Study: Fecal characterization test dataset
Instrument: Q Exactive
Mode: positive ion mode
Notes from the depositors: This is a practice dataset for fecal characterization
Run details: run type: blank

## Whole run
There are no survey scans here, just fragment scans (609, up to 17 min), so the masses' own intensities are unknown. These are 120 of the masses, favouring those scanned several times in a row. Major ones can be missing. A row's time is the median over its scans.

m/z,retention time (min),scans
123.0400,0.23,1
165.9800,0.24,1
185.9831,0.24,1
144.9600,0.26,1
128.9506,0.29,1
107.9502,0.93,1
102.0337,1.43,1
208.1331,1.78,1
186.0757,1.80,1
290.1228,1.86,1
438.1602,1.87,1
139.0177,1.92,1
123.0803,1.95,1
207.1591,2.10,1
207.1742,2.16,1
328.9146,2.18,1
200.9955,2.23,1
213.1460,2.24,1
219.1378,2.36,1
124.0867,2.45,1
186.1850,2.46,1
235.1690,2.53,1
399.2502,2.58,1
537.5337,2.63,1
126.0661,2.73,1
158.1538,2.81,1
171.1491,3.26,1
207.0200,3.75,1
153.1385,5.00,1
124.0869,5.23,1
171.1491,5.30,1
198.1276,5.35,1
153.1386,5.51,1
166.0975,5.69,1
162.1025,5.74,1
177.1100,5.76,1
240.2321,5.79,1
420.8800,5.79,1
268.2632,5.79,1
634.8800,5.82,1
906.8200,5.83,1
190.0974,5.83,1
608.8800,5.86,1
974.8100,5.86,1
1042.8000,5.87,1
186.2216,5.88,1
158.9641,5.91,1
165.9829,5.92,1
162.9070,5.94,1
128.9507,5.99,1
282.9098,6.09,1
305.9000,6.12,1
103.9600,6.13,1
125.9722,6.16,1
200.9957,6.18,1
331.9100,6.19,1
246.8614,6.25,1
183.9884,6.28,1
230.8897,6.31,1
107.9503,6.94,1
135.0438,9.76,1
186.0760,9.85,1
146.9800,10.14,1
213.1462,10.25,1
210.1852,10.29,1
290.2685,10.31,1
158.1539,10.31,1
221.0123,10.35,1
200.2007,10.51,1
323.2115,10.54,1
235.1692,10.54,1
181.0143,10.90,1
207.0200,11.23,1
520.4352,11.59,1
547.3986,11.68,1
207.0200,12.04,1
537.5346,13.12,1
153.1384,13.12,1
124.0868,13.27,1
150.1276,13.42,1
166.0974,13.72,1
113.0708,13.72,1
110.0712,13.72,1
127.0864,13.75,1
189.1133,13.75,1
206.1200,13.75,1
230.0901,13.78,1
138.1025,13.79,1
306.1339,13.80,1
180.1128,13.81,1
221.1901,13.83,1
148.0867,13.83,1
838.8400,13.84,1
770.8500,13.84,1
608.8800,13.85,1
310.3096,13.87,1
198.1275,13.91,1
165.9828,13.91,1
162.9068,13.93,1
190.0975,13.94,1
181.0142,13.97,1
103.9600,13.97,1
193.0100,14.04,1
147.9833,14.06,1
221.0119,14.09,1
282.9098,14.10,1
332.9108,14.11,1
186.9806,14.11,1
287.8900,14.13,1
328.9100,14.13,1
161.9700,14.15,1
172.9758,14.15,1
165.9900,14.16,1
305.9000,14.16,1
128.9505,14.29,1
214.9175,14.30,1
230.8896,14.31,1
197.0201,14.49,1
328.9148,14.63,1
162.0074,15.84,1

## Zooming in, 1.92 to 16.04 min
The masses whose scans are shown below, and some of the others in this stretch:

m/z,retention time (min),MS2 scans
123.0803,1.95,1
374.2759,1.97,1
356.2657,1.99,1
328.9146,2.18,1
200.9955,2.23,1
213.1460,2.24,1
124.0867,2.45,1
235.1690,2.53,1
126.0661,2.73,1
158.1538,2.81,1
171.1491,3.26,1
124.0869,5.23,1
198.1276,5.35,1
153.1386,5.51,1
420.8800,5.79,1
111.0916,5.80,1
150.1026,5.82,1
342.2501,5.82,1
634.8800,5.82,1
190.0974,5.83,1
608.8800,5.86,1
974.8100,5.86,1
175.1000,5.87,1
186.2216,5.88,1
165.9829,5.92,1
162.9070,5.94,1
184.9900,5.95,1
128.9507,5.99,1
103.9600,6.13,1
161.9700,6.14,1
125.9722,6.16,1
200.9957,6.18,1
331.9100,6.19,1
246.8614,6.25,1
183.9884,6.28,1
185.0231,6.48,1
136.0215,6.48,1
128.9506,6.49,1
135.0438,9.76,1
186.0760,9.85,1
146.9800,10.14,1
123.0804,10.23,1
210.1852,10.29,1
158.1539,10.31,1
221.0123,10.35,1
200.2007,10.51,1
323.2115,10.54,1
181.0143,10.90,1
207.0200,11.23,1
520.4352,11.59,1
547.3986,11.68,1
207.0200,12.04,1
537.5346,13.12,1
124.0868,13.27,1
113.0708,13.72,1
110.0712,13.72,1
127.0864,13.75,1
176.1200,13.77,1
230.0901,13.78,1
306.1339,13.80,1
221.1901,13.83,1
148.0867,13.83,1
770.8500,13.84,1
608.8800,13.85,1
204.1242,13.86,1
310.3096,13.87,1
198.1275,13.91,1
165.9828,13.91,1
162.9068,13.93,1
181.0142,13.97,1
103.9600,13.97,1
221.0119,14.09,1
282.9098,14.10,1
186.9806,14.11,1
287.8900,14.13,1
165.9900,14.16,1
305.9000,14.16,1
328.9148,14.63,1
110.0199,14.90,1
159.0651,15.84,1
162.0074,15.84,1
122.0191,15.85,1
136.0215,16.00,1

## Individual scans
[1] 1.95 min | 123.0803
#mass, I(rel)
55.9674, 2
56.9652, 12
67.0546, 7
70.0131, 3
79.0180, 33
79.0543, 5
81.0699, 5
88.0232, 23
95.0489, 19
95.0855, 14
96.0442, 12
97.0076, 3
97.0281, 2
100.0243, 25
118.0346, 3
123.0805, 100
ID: C8H11O+; most likely C8H10O as [M+H]+. No structure assigned.
Annotated peaks: 67.0546 C5H7+; 79.0180 C5H3O+; 79.0543 C6H7+; 81.0699 C6H9+; 95.0489 C6H7O+; 95.0855 C7H11+; 123.0805 C8H11O+ precursor

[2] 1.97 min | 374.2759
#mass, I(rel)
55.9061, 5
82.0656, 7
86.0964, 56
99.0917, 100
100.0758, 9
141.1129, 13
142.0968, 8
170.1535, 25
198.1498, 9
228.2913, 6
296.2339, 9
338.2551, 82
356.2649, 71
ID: Ion formula C17H36N5O4+; adduct and structure open. This ion alone may not settle the call.
Annotated peaks: 82.0656 C5H8N+; 86.0964 C5H12N+; 99.0917 C5H11N2+; 100.0758 C5H10NO+; 141.1129 C6H13N4+; 142.0968 C6H12N3O+; 170.1535 C10H20NO+; 296.2339 C16H30N3O2+; 338.2551 C17H32N5O2+; 356.2649 C17H34N5O3+

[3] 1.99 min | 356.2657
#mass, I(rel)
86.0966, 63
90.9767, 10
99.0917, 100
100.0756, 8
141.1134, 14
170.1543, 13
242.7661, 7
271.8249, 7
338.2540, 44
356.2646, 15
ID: C17H34N5O3+; most likely C17H33N5O3 as [M+H]+. No structure assigned. Class: Carboxylic acids and derivatives.
Candidates for C17H33N5O3 [M+H]+, with the chance of each: CC(C)CC(=O)NC(CC(C)C)C(=O)NC(C=O)CCCN=C(N)N, p=0.35; not listed, p=0.65
Annotated peaks: 86.0966 C5H12N+; 99.0917 C5H11N2+; 100.0756 C5H10NO+; 141.1134 C6H13N4+; 170.1543 C10H20NO+; 338.2540 C17H32N5O2+; 356.2646 C17H34N5O3+ precursor

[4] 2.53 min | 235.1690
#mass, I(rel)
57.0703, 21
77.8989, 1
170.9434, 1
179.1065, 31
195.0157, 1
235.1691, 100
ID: C15H23O2+; most likely C15H22O2 as [M+H]+. No structure assigned.
Candidates for C15H22O2 [M+H]+, with the chance of each: 3,5-Ditert-butyl-4-hydroxybenzaldehyde, CC(C)(C)c1cc(C=O)cc(C(C)(C)C)c1O, p=0.43; 3,5-Di-tert-butylsalicylaldehyde, CC(C)(C)c1cc(C=O)c(O)c(C(C)(C)C)c1, p=0.06; not listed, p=0.51
Annotated peaks: 57.0703 C4H9+; 179.1065 C11H15O2+; 235.1691 C15H23O2+ precursor

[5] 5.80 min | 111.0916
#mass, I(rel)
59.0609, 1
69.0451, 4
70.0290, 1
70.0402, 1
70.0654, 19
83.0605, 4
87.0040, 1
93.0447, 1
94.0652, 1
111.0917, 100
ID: Ion formula C6H11N2+; adduct and structure open.
Annotated peaks: 69.0451 C3H5N2+; 70.0654 C4H8N+; 83.0605 C4H7N2+; 111.0917 C6H11N2+ precursor

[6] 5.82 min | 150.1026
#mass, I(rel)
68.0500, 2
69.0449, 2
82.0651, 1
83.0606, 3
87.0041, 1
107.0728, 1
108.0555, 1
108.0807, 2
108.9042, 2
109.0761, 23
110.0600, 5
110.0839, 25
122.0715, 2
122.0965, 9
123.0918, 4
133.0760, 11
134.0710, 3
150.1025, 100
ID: Ion formula C8H12N3+; adduct and structure open.
Annotated peaks: 68.0500 C4H6N+; 69.0449 C3H5N2+; 82.0651 C5H8N+; 83.0606 C4H7N2+; 108.0555 C5H6N3+; 108.0807 C7H10N+; 109.0761 C6H9N2+; 122.0715 C6H8N3+; 123.0918 C7H11N2+; 133.0760 C8H9N2+; 134.0710 C7H8N3+; 150.1025 C8H12N3+ precursor

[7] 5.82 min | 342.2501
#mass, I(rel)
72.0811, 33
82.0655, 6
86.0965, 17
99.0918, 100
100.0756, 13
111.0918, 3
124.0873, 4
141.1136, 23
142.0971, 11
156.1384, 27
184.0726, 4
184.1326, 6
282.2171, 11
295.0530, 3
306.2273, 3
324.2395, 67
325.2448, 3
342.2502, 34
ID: C16H32N5O3+; most likely C16H31N5O3 as [M+H]+. No structure assigned.
Candidates for C16H31N5O3 [M+H]+, with the chance of each: CCCC(=O)NC(CC(C)C)C(=O)NC(C=O)CCCN=C(N)N, p=0.12; CC(C)CC(=O)NC(C(=O)NC(C=O)CCCNC(=N)N)C(C)C (in silico), p=0.04; not listed, p=0.84
Annotated peaks: 72.0811 C4H10N+; 82.0655 C5H8N+; 86.0965 C5H12N+; 99.0918 C5H11N2+; 100.0756 C5H10NO+; 141.1136 C6H13N4+; 142.0971 C6H12N3O+; 156.1384 C9H18NO+; 184.1326 C10H18NO2+; 282.2171 C15H28N3O2+; 324.2395 C16H30N5O2+; 342.2502 C16H32N5O3+ precursor

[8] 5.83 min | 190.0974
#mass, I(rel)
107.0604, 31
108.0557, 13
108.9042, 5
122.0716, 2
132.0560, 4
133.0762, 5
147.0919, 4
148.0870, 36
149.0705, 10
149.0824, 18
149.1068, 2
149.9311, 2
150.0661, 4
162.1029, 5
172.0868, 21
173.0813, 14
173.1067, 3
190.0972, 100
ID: C10H12N3O+; most likely C10H11N3O as [M+H]+. No structure assigned.
Candidates for C10H11N3O [M+H]+, with the chance of each: Cc1cc(C)n2c(=O)cc(C)nc2n1 (in silico), p=0.10; not listed, p=0.90
Annotated peaks: 107.0604 C6H7N2+; 108.0557 C5H6N3+; 122.0716 C6H8N3+; 132.0560 C7H6N3+; 133.0762 C8H9N2+; 147.0919 C9H11N2+; 148.0870 C8H10N3+; 149.0705 C8H9N2O+; 150.0661 C7H8N3O+; 162.1029 C9H12N3+; 172.0868 C10H10N3+; 190.0972 C10H12N3O+ precursor

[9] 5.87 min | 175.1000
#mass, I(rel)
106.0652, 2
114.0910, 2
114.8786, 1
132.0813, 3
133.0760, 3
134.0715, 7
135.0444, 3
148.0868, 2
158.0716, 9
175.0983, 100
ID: Ion formula C9H11N4+; adduct and structure open.
Annotated peaks: 106.0652 C7H8N+; 133.0760 C8H9N2+; 134.0715 C7H8N3+; 148.0868 C8H10N3+; 158.0716 C9H8N3+; 175.0983 C9H11N4+ precursor

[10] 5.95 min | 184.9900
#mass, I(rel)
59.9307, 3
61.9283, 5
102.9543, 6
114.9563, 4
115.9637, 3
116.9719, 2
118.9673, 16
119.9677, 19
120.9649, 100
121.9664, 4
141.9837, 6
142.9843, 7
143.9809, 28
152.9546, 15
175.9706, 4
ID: Likely inorganic or metal-containing ion.

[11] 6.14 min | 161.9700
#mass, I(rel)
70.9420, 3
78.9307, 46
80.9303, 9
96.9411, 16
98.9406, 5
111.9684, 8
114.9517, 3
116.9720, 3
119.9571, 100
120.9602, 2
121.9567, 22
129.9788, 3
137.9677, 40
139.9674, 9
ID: Likely inorganic or metal-containing ion.

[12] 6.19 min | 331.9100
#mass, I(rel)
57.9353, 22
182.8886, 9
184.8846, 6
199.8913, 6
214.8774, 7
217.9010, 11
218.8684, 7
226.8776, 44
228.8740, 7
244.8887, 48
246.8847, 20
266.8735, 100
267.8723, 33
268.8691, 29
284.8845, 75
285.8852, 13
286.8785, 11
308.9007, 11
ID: Likely inorganic or metal-containing ion.

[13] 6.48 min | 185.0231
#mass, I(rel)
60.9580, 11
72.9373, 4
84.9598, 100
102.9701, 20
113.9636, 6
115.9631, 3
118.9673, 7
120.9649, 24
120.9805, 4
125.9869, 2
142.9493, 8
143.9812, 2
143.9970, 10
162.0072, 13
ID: Likely inorganic or metal-containing ion.

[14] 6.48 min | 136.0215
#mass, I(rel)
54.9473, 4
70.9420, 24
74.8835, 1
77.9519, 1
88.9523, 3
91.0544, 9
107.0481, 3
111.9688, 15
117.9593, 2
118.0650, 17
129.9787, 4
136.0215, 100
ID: Likely inorganic or metal-containing ion.

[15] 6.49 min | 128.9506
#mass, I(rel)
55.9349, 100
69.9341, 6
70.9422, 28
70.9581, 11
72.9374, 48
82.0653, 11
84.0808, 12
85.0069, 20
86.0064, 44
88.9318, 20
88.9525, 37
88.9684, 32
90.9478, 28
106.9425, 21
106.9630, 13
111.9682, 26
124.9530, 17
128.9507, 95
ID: Likely inorganic or metal-containing ion.

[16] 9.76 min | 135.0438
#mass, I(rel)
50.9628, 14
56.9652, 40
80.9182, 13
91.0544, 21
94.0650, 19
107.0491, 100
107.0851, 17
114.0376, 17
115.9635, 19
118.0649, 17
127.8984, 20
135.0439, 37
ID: C8H7O2+; most likely C8H6O2 as [M+H]+. No structure assigned.

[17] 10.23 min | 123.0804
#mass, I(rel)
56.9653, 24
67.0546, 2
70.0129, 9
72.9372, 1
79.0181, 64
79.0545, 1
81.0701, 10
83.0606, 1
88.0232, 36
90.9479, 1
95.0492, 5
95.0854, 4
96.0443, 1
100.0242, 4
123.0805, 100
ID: C8H11O+; most likely C8H10O as [M+H]+. No structure assigned.
Annotated peaks: 79.0181 C5H3O+; 81.0701 C6H9+; 95.0492 C6H7O+; 95.0854 C7H11+; 123.0805 C8H11O+ precursor

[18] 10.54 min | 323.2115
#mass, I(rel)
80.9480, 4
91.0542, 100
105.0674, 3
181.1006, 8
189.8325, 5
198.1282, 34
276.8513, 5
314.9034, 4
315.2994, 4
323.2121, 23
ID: C21H27N2O+; most likely C21H26N2O as [M+H]+. No structure assigned.
Candidates for C21H26N2O [M+H]+, with the chance of each: 3-Cyclohexyl-1,1-dibenzylurea, O=C(NC1CCCCC1)N(Cc1ccccc1)Cc1ccccc1, p=0.23; not listed, p=0.77
Annotated peaks: 91.0542 C7H7+; 181.1006 C14H13+; 198.1282 C14H16N+; 323.2121 C21H27N2O+ precursor

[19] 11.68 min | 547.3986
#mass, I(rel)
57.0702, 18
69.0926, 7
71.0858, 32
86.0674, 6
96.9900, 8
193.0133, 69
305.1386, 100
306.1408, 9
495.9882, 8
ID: C33H55O6+; most likely C33H54O6 as [M+H]+. No structure assigned. Class: Benzene and substituted derivatives.
Annotated peaks: 57.0702 C4H9+; 71.0858 C5H11+; 193.0133 C9H5O5+; 305.1386 C17H21O5+

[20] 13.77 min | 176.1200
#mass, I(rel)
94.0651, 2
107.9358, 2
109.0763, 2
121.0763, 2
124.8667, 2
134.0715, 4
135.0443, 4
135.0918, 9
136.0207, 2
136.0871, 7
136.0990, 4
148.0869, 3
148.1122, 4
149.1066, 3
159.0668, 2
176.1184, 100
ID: No annotation.

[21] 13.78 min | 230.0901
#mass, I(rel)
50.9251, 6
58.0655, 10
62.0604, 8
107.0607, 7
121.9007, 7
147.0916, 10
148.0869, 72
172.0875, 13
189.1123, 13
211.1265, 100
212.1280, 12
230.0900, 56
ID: No annotation.

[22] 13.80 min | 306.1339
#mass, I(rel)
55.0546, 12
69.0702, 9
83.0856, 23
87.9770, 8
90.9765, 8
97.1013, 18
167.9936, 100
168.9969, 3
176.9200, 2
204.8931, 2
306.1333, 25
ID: Best ion formula, uncertain: C17H24NS2+.
Annotated peaks: 55.0546 C4H7+; 69.0702 C5H9+; 83.0856 C6H11+; 97.1013 C7H13+; 167.9936 C7H6NS2+; 306.1333 C17H24NS2+ precursor

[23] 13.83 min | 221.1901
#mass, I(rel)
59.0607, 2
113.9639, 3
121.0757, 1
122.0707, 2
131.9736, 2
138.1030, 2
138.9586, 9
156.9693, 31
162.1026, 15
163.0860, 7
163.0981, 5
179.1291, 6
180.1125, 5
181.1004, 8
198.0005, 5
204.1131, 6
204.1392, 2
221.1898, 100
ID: No confident match or formula.

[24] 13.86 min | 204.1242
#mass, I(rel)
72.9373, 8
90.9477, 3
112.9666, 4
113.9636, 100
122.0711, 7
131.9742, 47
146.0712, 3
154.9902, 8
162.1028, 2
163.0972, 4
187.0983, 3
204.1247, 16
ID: Best ion formula, uncertain: C10H14N5+. This ion alone may not settle the call. Some main peaks are unassigned, so the spectrum may be mixed.

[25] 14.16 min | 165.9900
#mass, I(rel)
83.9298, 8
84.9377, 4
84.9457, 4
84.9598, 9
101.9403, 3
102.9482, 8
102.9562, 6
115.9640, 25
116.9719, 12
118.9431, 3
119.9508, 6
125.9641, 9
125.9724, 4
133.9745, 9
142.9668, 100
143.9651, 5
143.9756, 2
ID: Likely inorganic or metal-containing ion.

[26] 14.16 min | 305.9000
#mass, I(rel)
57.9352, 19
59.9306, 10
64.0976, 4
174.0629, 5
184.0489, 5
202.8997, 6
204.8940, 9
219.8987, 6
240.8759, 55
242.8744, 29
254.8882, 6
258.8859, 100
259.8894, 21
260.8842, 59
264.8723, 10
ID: Likely inorganic or metal-containing ion.

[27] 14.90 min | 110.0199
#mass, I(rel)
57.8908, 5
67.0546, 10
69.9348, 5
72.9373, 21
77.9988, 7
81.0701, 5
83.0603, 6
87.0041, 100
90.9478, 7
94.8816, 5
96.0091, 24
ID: Not annotated.

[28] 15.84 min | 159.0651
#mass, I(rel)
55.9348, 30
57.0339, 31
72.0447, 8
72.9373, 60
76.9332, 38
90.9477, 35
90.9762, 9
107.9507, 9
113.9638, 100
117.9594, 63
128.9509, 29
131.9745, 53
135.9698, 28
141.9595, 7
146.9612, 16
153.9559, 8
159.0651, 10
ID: Best ion formula, uncertain: C7H11O4+. This spectrum alone may not be enough to confirm it. Some main peaks are unassigned, so the spectrum may be mixed.

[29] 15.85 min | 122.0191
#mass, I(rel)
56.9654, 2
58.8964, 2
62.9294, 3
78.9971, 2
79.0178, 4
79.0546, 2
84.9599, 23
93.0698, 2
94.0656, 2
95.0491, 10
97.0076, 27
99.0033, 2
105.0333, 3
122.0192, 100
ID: No annotation.

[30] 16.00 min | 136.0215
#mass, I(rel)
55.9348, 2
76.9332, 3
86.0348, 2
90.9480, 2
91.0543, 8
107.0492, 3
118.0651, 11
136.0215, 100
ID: Unassigned.

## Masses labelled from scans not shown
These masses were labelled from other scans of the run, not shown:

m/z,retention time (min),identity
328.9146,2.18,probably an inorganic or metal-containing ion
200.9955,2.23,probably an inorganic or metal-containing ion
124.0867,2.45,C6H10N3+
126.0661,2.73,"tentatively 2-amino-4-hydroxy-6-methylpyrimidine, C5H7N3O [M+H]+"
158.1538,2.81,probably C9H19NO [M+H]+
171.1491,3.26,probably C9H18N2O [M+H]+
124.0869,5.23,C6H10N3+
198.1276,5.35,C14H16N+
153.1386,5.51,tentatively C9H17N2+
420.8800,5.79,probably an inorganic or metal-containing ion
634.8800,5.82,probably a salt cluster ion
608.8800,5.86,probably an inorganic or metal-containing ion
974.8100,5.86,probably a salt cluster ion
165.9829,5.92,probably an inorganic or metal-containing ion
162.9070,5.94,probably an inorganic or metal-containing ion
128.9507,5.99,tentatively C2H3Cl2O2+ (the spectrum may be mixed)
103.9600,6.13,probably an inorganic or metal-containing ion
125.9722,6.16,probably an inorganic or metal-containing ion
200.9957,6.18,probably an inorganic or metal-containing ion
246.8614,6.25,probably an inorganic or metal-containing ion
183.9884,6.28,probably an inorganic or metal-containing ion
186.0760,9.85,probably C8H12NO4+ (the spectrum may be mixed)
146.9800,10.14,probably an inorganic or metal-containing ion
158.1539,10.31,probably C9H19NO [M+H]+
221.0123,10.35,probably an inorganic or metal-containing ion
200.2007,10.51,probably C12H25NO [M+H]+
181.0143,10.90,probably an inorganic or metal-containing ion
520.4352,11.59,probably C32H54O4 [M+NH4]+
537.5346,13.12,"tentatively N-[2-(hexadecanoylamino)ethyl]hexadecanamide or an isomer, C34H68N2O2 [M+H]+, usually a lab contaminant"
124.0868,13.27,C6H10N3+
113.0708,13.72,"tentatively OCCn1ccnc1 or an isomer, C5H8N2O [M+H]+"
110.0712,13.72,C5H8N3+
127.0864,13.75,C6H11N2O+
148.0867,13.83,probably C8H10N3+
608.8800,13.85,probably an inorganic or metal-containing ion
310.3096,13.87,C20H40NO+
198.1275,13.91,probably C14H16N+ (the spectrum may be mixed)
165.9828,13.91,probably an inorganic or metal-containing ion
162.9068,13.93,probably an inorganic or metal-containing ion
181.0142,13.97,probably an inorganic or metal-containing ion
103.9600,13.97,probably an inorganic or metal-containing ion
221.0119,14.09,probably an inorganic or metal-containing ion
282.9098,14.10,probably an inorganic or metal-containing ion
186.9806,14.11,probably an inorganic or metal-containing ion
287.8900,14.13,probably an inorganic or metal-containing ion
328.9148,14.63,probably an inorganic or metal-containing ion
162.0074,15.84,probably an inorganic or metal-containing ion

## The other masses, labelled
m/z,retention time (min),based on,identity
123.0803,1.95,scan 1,probably C8H10O [M+H]+
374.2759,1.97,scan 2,probably C17H36N5O4+
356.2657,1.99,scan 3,probably C17H33N5O3 [M+H]+
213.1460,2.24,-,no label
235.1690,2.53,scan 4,probably C15H22O2 [M+H]+
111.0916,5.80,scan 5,C6H11N2+
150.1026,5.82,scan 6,C8H12N3+
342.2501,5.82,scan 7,probably C16H31N5O3 [M+H]+
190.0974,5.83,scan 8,probably C10H11N3O [M+H]+
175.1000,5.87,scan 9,C9H11N4+
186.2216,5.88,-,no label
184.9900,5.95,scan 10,probably an inorganic or metal-containing ion
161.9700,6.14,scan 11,probably an inorganic or metal-containing ion
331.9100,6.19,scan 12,probably an inorganic or metal-containing ion
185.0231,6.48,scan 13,probably an inorganic or metal-containing ion
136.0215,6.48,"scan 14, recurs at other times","probably an inorganic or metal-containing ion (perhaps background, or a peak's tail)"
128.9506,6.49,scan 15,probably an inorganic or metal-containing ion
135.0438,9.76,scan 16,probably C8H6O2 [M+H]+
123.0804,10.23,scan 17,probably C8H10O [M+H]+
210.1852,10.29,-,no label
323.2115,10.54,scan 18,probably C21H26N2O [M+H]+
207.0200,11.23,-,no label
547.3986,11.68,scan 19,probably C33H54O6 [M+H]+
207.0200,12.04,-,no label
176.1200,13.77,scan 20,no label
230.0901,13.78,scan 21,no label
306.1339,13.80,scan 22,tentatively C17H24NS2+
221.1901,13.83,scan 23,no label
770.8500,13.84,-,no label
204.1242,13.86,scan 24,tentatively C10H14N5+ (the spectrum may be mixed)
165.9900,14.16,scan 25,probably an inorganic or metal-containing ion
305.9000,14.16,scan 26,probably an inorganic or metal-containing ion
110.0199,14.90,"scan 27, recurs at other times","no label (perhaps background, or a peak's tail)"
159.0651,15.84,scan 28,tentatively C7H11O4+ (the spectrum may be mixed)
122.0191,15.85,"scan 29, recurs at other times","no label (perhaps background, or a peak's tail)"
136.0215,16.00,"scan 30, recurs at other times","no label (perhaps background, or a peak's tail)"